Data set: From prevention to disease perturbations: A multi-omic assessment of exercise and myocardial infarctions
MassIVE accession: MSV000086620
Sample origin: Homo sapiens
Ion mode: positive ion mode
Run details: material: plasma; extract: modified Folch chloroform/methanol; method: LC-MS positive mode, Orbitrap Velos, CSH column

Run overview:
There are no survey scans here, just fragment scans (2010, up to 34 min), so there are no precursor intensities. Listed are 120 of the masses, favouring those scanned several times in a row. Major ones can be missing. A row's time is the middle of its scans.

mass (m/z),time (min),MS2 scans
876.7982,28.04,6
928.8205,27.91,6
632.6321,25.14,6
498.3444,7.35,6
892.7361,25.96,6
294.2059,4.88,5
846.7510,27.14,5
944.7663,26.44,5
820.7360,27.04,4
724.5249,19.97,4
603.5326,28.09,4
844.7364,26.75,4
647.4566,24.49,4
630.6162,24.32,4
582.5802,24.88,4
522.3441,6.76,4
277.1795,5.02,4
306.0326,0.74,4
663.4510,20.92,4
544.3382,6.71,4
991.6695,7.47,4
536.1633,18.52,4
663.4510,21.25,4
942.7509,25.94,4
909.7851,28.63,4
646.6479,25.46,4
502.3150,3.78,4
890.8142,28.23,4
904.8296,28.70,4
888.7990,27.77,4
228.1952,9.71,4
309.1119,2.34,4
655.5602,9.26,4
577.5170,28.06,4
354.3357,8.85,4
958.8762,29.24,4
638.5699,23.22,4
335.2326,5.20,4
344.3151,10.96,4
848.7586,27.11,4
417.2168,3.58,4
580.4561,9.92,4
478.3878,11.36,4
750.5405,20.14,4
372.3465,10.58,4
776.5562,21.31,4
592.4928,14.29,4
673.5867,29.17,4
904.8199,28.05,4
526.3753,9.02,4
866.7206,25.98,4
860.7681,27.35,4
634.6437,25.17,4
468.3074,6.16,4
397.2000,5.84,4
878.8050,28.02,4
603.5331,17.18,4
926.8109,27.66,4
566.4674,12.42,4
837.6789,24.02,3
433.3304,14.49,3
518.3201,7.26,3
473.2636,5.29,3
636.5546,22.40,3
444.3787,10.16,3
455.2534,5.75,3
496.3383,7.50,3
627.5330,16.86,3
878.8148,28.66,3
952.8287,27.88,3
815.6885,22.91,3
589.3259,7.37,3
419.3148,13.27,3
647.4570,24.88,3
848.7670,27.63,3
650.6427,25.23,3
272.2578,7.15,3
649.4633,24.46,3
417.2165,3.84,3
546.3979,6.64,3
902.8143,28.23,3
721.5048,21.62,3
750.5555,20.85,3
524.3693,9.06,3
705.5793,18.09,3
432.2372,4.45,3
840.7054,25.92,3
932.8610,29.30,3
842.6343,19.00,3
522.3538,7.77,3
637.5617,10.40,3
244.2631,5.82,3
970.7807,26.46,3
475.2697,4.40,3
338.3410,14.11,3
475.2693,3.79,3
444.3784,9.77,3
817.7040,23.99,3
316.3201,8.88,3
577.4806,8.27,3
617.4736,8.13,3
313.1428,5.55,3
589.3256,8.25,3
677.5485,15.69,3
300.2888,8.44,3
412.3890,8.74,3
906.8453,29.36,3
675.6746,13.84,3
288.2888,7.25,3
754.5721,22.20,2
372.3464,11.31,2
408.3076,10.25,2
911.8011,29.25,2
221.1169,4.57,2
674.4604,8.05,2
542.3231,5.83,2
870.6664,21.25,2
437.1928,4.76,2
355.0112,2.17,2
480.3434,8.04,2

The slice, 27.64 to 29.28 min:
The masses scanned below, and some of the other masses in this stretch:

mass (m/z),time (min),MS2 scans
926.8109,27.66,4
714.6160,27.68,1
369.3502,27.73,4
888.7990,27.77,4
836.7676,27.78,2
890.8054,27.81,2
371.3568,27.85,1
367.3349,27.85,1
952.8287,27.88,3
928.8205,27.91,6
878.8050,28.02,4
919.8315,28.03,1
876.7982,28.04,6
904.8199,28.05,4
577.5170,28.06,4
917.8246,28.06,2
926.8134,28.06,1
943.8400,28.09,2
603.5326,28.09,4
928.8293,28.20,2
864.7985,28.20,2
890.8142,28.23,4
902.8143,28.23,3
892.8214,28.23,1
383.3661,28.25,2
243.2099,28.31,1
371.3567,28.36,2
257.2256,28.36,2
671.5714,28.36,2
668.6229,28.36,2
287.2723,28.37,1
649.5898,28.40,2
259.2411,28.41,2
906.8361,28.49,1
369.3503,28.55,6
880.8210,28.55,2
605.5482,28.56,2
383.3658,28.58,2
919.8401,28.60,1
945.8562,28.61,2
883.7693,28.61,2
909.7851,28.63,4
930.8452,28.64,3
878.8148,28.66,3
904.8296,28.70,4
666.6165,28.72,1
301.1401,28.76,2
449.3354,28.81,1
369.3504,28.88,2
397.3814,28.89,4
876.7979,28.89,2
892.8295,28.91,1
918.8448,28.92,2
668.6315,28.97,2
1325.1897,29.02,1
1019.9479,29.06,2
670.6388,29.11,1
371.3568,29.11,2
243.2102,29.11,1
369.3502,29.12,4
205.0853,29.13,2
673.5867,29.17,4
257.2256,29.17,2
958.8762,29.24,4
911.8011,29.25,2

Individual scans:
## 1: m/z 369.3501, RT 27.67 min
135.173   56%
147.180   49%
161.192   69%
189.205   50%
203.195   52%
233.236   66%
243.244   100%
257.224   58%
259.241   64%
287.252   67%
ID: The ion is C27H45+. A better scan would help confirm this. Some main peaks are unassigned, so the spectrum may be mixed.

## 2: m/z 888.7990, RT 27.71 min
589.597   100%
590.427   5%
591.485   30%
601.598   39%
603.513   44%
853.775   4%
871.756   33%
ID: Ion formula probably C56H106NO6+.

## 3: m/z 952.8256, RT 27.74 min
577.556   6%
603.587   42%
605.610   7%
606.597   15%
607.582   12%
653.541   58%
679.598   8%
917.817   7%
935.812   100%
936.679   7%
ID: The ion is C61H110NO6+. A better scan would help confirm this.

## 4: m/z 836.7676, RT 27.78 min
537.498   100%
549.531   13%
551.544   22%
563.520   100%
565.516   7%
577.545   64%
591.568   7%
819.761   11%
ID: The ion is C52H102NO6+. A better scan would help confirm this.

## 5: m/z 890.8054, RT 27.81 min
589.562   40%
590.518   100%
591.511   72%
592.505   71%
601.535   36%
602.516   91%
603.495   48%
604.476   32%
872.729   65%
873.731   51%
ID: The ion is C56H106NO6+. What was isolated is the M+2 isotope of that ion.

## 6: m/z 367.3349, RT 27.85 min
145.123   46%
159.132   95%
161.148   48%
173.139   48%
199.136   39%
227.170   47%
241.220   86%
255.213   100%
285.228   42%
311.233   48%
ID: Small ions: 145.123 C8H17O2+. Formula: undetermined. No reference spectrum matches.

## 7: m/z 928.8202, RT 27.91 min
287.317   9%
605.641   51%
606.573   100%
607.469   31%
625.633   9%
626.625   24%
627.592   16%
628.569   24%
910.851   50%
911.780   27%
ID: Ion formula probably C59H108NO6+. What was isolated is the M+2 isotope of that ion.

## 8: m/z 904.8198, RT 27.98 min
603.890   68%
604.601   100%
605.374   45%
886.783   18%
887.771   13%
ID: Ion formula probably C57H108NO6+. What was isolated is the M+2 isotope of that ion.

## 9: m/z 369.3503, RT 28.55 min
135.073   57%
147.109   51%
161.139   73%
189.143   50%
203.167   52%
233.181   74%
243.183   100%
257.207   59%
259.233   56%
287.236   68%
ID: Ion formula probably C27H45+. A better scan would help confirm this. Some main peaks are unassigned, so the spectrum may be mixed.

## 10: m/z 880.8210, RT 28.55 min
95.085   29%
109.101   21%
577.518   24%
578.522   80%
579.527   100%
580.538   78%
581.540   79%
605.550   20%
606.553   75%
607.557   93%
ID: The ion is C55H108NO6+. What was isolated is the M+2 isotope of that ion.

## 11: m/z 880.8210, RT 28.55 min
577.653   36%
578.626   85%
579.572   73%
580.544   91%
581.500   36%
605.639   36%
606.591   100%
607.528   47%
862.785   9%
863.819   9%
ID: Ion formula probably C55H108NO6+. What was isolated is the M+2 isotope of that ion.

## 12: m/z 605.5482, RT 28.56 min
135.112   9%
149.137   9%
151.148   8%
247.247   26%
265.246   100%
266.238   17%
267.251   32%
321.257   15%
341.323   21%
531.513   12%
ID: Ion formula probably C39H73O4+. Some main peaks are unassigned, so the spectrum may be mixed.

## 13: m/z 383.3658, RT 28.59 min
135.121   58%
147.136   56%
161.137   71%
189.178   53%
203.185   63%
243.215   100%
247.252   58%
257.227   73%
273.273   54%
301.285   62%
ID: The ion is C28H47+. A better scan would help confirm this. Some main peaks are unassigned, so the spectrum may be mixed.

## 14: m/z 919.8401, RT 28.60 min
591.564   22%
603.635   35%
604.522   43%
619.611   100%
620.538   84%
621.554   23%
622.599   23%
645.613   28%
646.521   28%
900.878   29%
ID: Ion formula probably C57H111N2O6+. A better scan would help confirm this. (p = 0.78).
Peaks: 619.611 C40H79N2O2+ | 620.538 C39H72O5+• | 621.554 C38H73N2O4+ | 645.613 C38H81N2O5+

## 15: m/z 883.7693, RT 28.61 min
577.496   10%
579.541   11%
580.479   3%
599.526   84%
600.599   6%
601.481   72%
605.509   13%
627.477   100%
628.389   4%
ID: The ion is C55H104NaO6+. A better scan would help confirm this. (p = 0.97).
Peaks: 599.526 C36H71O6+ | 601.481 C36H66NaO5+ | 605.509 C36H70NaO5+

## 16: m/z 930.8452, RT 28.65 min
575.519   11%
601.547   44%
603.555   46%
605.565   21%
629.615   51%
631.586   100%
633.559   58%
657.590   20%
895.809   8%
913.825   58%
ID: Ion formula probably C59H112NO6+.

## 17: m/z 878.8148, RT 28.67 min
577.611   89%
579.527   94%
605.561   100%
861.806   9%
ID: Ion formula probably C55H108NO6+. A better scan would help confirm this.

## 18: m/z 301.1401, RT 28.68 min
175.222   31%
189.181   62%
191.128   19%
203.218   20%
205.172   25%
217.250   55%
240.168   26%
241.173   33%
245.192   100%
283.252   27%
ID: Ion formula probably C16H22NaO4+. A better scan would help confirm this.

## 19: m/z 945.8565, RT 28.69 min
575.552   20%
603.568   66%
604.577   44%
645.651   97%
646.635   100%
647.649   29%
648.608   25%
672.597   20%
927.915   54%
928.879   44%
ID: Ion formula probably C59H113N2O6+. Another ion of the same compound would help confirm this.

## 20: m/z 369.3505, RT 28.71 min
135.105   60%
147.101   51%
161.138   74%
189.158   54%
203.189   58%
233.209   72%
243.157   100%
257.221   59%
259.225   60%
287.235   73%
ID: Ion formula probably C27H45+. A better scan would help confirm this. Some main peaks are unassigned, so the spectrum may be mixed.

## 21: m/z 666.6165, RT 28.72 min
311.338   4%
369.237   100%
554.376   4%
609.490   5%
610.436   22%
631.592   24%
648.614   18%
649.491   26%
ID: Ion formula probably C45H80NO2+. A better scan would help confirm this. Some main peaks are unassigned, so the spectrum may be mixed.

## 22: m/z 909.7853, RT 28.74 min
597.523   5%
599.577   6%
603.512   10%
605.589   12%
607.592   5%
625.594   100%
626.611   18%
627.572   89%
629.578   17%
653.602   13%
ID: Ion C57H106NaO6+, likely [M+Na]+ of C57H106O6; structure open. A better scan would help confirm this. (p = 0.89).
Peaks: 599.577 C41H75O2+ | 625.594 C43H77O2+ | 627.572 C42H75O3+

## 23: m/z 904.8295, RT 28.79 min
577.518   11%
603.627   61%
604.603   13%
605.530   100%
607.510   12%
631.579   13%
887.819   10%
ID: Appears at about the same time as scan 22, and the two masses fit one molecule, C57H106O6, as [M+Na]+ there and [M+NH4]+ here. So this ion is probably C57H110NO6+.

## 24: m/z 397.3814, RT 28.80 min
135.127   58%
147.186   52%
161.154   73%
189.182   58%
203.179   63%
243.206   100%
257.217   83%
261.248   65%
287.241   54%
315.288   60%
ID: Ion formula probably C29H49+. A better scan would help confirm this. Some main peaks are unassigned, so the spectrum may be mixed.

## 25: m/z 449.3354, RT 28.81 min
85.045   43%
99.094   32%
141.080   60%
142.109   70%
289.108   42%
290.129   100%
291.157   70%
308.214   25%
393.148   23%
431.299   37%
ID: Ion formula probably C26H45N2O4+. A better scan would help confirm this. Some main peaks are unassigned, so the spectrum may be mixed.

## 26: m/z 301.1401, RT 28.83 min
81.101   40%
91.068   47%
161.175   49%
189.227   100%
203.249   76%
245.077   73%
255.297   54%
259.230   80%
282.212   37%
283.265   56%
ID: Ion formula probably C16H22NaO4+.

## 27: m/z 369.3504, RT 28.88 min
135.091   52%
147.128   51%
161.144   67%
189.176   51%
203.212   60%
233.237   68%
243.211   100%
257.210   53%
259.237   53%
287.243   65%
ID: Ion formula probably C27H45+. Some main peaks are unassigned, so the spectrum may be mixed.

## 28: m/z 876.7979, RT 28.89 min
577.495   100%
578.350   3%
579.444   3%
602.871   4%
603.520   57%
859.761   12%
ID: The ion is C55H106NO6+. Some main peaks are unassigned, so the spectrum may be mixed.

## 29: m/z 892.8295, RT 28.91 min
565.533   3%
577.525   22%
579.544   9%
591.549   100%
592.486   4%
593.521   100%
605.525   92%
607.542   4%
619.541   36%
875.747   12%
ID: The ion is C56H110NO6+. A better scan would help confirm this. Some main peaks are unassigned, so the spectrum may be mixed.

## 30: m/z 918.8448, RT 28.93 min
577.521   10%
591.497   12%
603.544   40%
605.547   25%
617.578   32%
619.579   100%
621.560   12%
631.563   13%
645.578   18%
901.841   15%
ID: The ion is C58H112NO6+.

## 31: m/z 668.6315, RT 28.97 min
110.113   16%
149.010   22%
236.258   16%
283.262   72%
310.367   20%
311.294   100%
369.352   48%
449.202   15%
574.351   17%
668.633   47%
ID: Probably CE 18:1, C45H78O2, as [M+NH4]+. (p = 0.88).
Peaks: 283.262 C18H35O2+ | 311.294 C20H39O2+ | 369.352 C27H45+ | 668.633 C45H82NO2+ precursor

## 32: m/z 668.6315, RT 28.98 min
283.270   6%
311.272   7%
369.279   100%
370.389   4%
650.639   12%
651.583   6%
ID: Ion formula probably C45H82NO2+. A better scan would help confirm this. Some main peaks are unassigned, so the spectrum may be mixed.

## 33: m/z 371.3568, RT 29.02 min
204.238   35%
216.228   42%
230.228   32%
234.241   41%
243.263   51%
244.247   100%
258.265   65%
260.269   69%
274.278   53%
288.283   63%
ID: Ion formula probably C27H45+. What was isolated is the M+2 isotope of that ion.

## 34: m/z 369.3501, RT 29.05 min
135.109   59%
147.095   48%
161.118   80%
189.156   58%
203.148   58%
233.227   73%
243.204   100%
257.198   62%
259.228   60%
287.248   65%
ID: Ion formula probably C27H45+. A better scan would help confirm this. Some main peaks are unassigned, so the spectrum may be mixed.

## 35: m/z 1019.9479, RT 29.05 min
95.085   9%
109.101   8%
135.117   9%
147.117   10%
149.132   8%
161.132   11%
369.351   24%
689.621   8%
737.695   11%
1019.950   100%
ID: Ion C72H123O2+, likely [M+H]+ of C72H122O2; structure open. A better scan would help confirm this. (p = 0.71).
Structure candidates for C72H122O2 [M+H]+, most likely first: CC(C)CCCC(C)C1CCC2C3CC=C4CC(CCCCCCCCC=CCCCCCCCC(=O)OC5CCC6(C)C(=CCC7C6CCC6(C)C(C(C)CCCC(C)C)CCC76)C5)CCC4(C)C3CCC12C 0.25 | something else 0.75
Peaks: 95.085 C7H11+ | 109.101 C8H13+ | 135.117 C10H15+ | 147.117 C11H15+ | 149.132 C11H17+ | 161.132 C12H17+ | 369.351 C27H45+ | 689.621 C48H81O2+ | 737.695 C54H89+ | 1019.950 C72H123O2+ precursor

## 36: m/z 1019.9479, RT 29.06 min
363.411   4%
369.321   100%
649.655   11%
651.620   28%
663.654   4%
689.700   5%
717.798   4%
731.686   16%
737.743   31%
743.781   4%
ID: Ion formula probably C72H123O2+. A better scan would help confirm this. Some main peaks are unassigned, so the spectrum may be mixed.

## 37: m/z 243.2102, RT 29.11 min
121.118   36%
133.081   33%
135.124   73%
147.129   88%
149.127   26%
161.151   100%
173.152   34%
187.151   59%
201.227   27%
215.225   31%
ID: The ion is C18H27+. A better scan would help confirm this. Some main peaks are unassigned, so the spectrum may be mixed.

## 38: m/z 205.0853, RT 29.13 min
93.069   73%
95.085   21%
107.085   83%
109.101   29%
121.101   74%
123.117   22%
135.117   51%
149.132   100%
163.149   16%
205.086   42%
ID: The ion is C12H13O3+.

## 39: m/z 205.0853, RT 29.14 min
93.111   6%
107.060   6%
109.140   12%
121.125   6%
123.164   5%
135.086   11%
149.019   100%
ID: The ion is C12H13O3+. A better scan would help confirm this. Some main peaks are unassigned, so the spectrum may be mixed.

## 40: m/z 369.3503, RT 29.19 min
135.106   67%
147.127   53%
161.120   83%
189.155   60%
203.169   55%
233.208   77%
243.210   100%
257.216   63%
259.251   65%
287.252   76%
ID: Ion formula probably C27H45+. Some main peaks are unassigned, so the spectrum may be mixed.

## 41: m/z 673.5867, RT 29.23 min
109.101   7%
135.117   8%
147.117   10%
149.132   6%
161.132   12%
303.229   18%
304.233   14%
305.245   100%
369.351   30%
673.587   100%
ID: Tentatively the lipid CE 18:1 (C45H78O2, [M+Na]+). (p = 0.51).
Peaks: 109.101 C8H13+ | 135.117 C10H15+ | 147.117 C11H15+ | 149.132 C11H17+ | 161.132 C12H17+ | 303.229 C18H32NaO2+ | 305.245 C18H34NaO2+ | 369.351 C27H45+ | 673.587 C45H78NaO2+ precursor

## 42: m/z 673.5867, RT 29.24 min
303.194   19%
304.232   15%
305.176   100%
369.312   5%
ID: The ion is C45H78NaO2+. A better scan would help confirm this. Some main peaks are unassigned, so the spectrum may be mixed.

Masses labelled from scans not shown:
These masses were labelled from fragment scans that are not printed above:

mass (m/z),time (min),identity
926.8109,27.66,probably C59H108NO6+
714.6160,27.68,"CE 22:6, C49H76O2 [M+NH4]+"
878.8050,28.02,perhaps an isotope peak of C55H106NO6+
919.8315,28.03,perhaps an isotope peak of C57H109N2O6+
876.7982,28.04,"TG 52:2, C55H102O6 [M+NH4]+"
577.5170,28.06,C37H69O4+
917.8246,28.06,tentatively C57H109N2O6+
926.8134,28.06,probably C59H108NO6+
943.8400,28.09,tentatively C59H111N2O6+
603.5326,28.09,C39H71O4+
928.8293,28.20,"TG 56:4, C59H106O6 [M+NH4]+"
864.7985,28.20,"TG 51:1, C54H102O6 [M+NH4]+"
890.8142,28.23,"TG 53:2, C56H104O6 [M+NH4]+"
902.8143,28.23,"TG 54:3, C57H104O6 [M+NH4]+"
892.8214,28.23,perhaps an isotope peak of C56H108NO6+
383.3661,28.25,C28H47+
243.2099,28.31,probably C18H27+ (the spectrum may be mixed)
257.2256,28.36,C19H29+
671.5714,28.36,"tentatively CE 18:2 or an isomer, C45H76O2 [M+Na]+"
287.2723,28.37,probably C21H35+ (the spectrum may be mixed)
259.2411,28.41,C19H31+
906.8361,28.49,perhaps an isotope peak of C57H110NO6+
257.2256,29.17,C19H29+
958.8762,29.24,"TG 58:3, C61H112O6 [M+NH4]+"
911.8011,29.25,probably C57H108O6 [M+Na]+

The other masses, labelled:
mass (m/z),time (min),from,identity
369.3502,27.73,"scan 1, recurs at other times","probably C27H45+ (the spectrum may be mixed) (perhaps background, or a peak's tail)"
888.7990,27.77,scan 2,tentatively C56H106NO6+
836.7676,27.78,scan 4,probably C52H102NO6+
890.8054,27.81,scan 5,perhaps an isotope peak of C56H106NO6+
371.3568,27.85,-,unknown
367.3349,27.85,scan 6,unknown
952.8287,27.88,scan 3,probably C61H110NO6+
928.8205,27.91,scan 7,perhaps an isotope peak of C59H108NO6+
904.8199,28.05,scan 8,perhaps an isotope peak of C57H108NO6+
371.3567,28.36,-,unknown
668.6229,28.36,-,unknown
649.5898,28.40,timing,probably [M+H]+ of the molecule that gives 671.5714 (tentatively CE 18:2 or an isomer)
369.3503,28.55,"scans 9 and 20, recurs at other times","tentatively C27H45+ (the spectrum may be mixed) (perhaps background, or a peak's tail)"
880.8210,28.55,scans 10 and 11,perhaps an isotope peak of C55H108NO6+
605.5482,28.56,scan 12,tentatively C39H73O4+ (the spectrum may be mixed)
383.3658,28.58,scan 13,probably C28H47+ (the spectrum may be mixed)
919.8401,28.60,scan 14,tentatively C57H111N2O6+
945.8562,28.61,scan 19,tentatively C59H113N2O6+
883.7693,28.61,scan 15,probably C55H104NaO6+
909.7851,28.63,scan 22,probably C57H106O6 [M+Na]+
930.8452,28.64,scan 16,tentatively C59H112NO6+
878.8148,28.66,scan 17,tentatively C55H108NO6+
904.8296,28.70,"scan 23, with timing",probably [M+NH4]+ of the molecule that gives 909.7851 (C57H106O6)
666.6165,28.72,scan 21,tentatively C45H80NO2+ (the spectrum may be mixed)
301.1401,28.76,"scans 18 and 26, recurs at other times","tentatively C16H22NaO4+ (perhaps background, or a peak's tail)"
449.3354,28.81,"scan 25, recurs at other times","tentatively C26H45N2O4+ (the spectrum may be mixed) (perhaps background, or a peak's tail)"
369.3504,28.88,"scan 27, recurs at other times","tentatively C27H45+ (the spectrum may be mixed) (perhaps background, or a peak's tail)"
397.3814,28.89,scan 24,tentatively C29H49+ (the spectrum may be mixed)
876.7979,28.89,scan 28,probably C55H106NO6+ (the spectrum may be mixed)
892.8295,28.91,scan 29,probably C56H110NO6+ (the spectrum may be mixed)
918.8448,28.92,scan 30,probably C58H112NO6+
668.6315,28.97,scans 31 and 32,"likely CE 18:1, C45H78O2 [M+NH4]+"
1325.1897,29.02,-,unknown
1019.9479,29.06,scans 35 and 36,probably C72H122O2 [M+H]+
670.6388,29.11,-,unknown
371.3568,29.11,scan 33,perhaps an isotope peak of C27H45+
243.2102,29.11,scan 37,probably C18H27+ (the spectrum may be mixed)
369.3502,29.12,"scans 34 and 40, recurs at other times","tentatively C27H45+ (the spectrum may be mixed) (perhaps background, or a peak's tail)"
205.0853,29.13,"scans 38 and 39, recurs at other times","probably C12H13O3+ (perhaps background, or a peak's tail)"
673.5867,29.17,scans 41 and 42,"tentatively CE 18:1, C45H78O2 [M+Na]+"

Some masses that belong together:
- At 28.36 min, 2 masses probably come from one molecule, tentatively CE 18:2 or an isomer (C45H76O2): 671.5714 [M+Na]+ and 649.5898 [M+H]+.
- At 28.63 min, 2 masses probably come from one molecule, C57H106O6: 909.7851 [M+Na]+ and 904.8296 [M+NH4]+.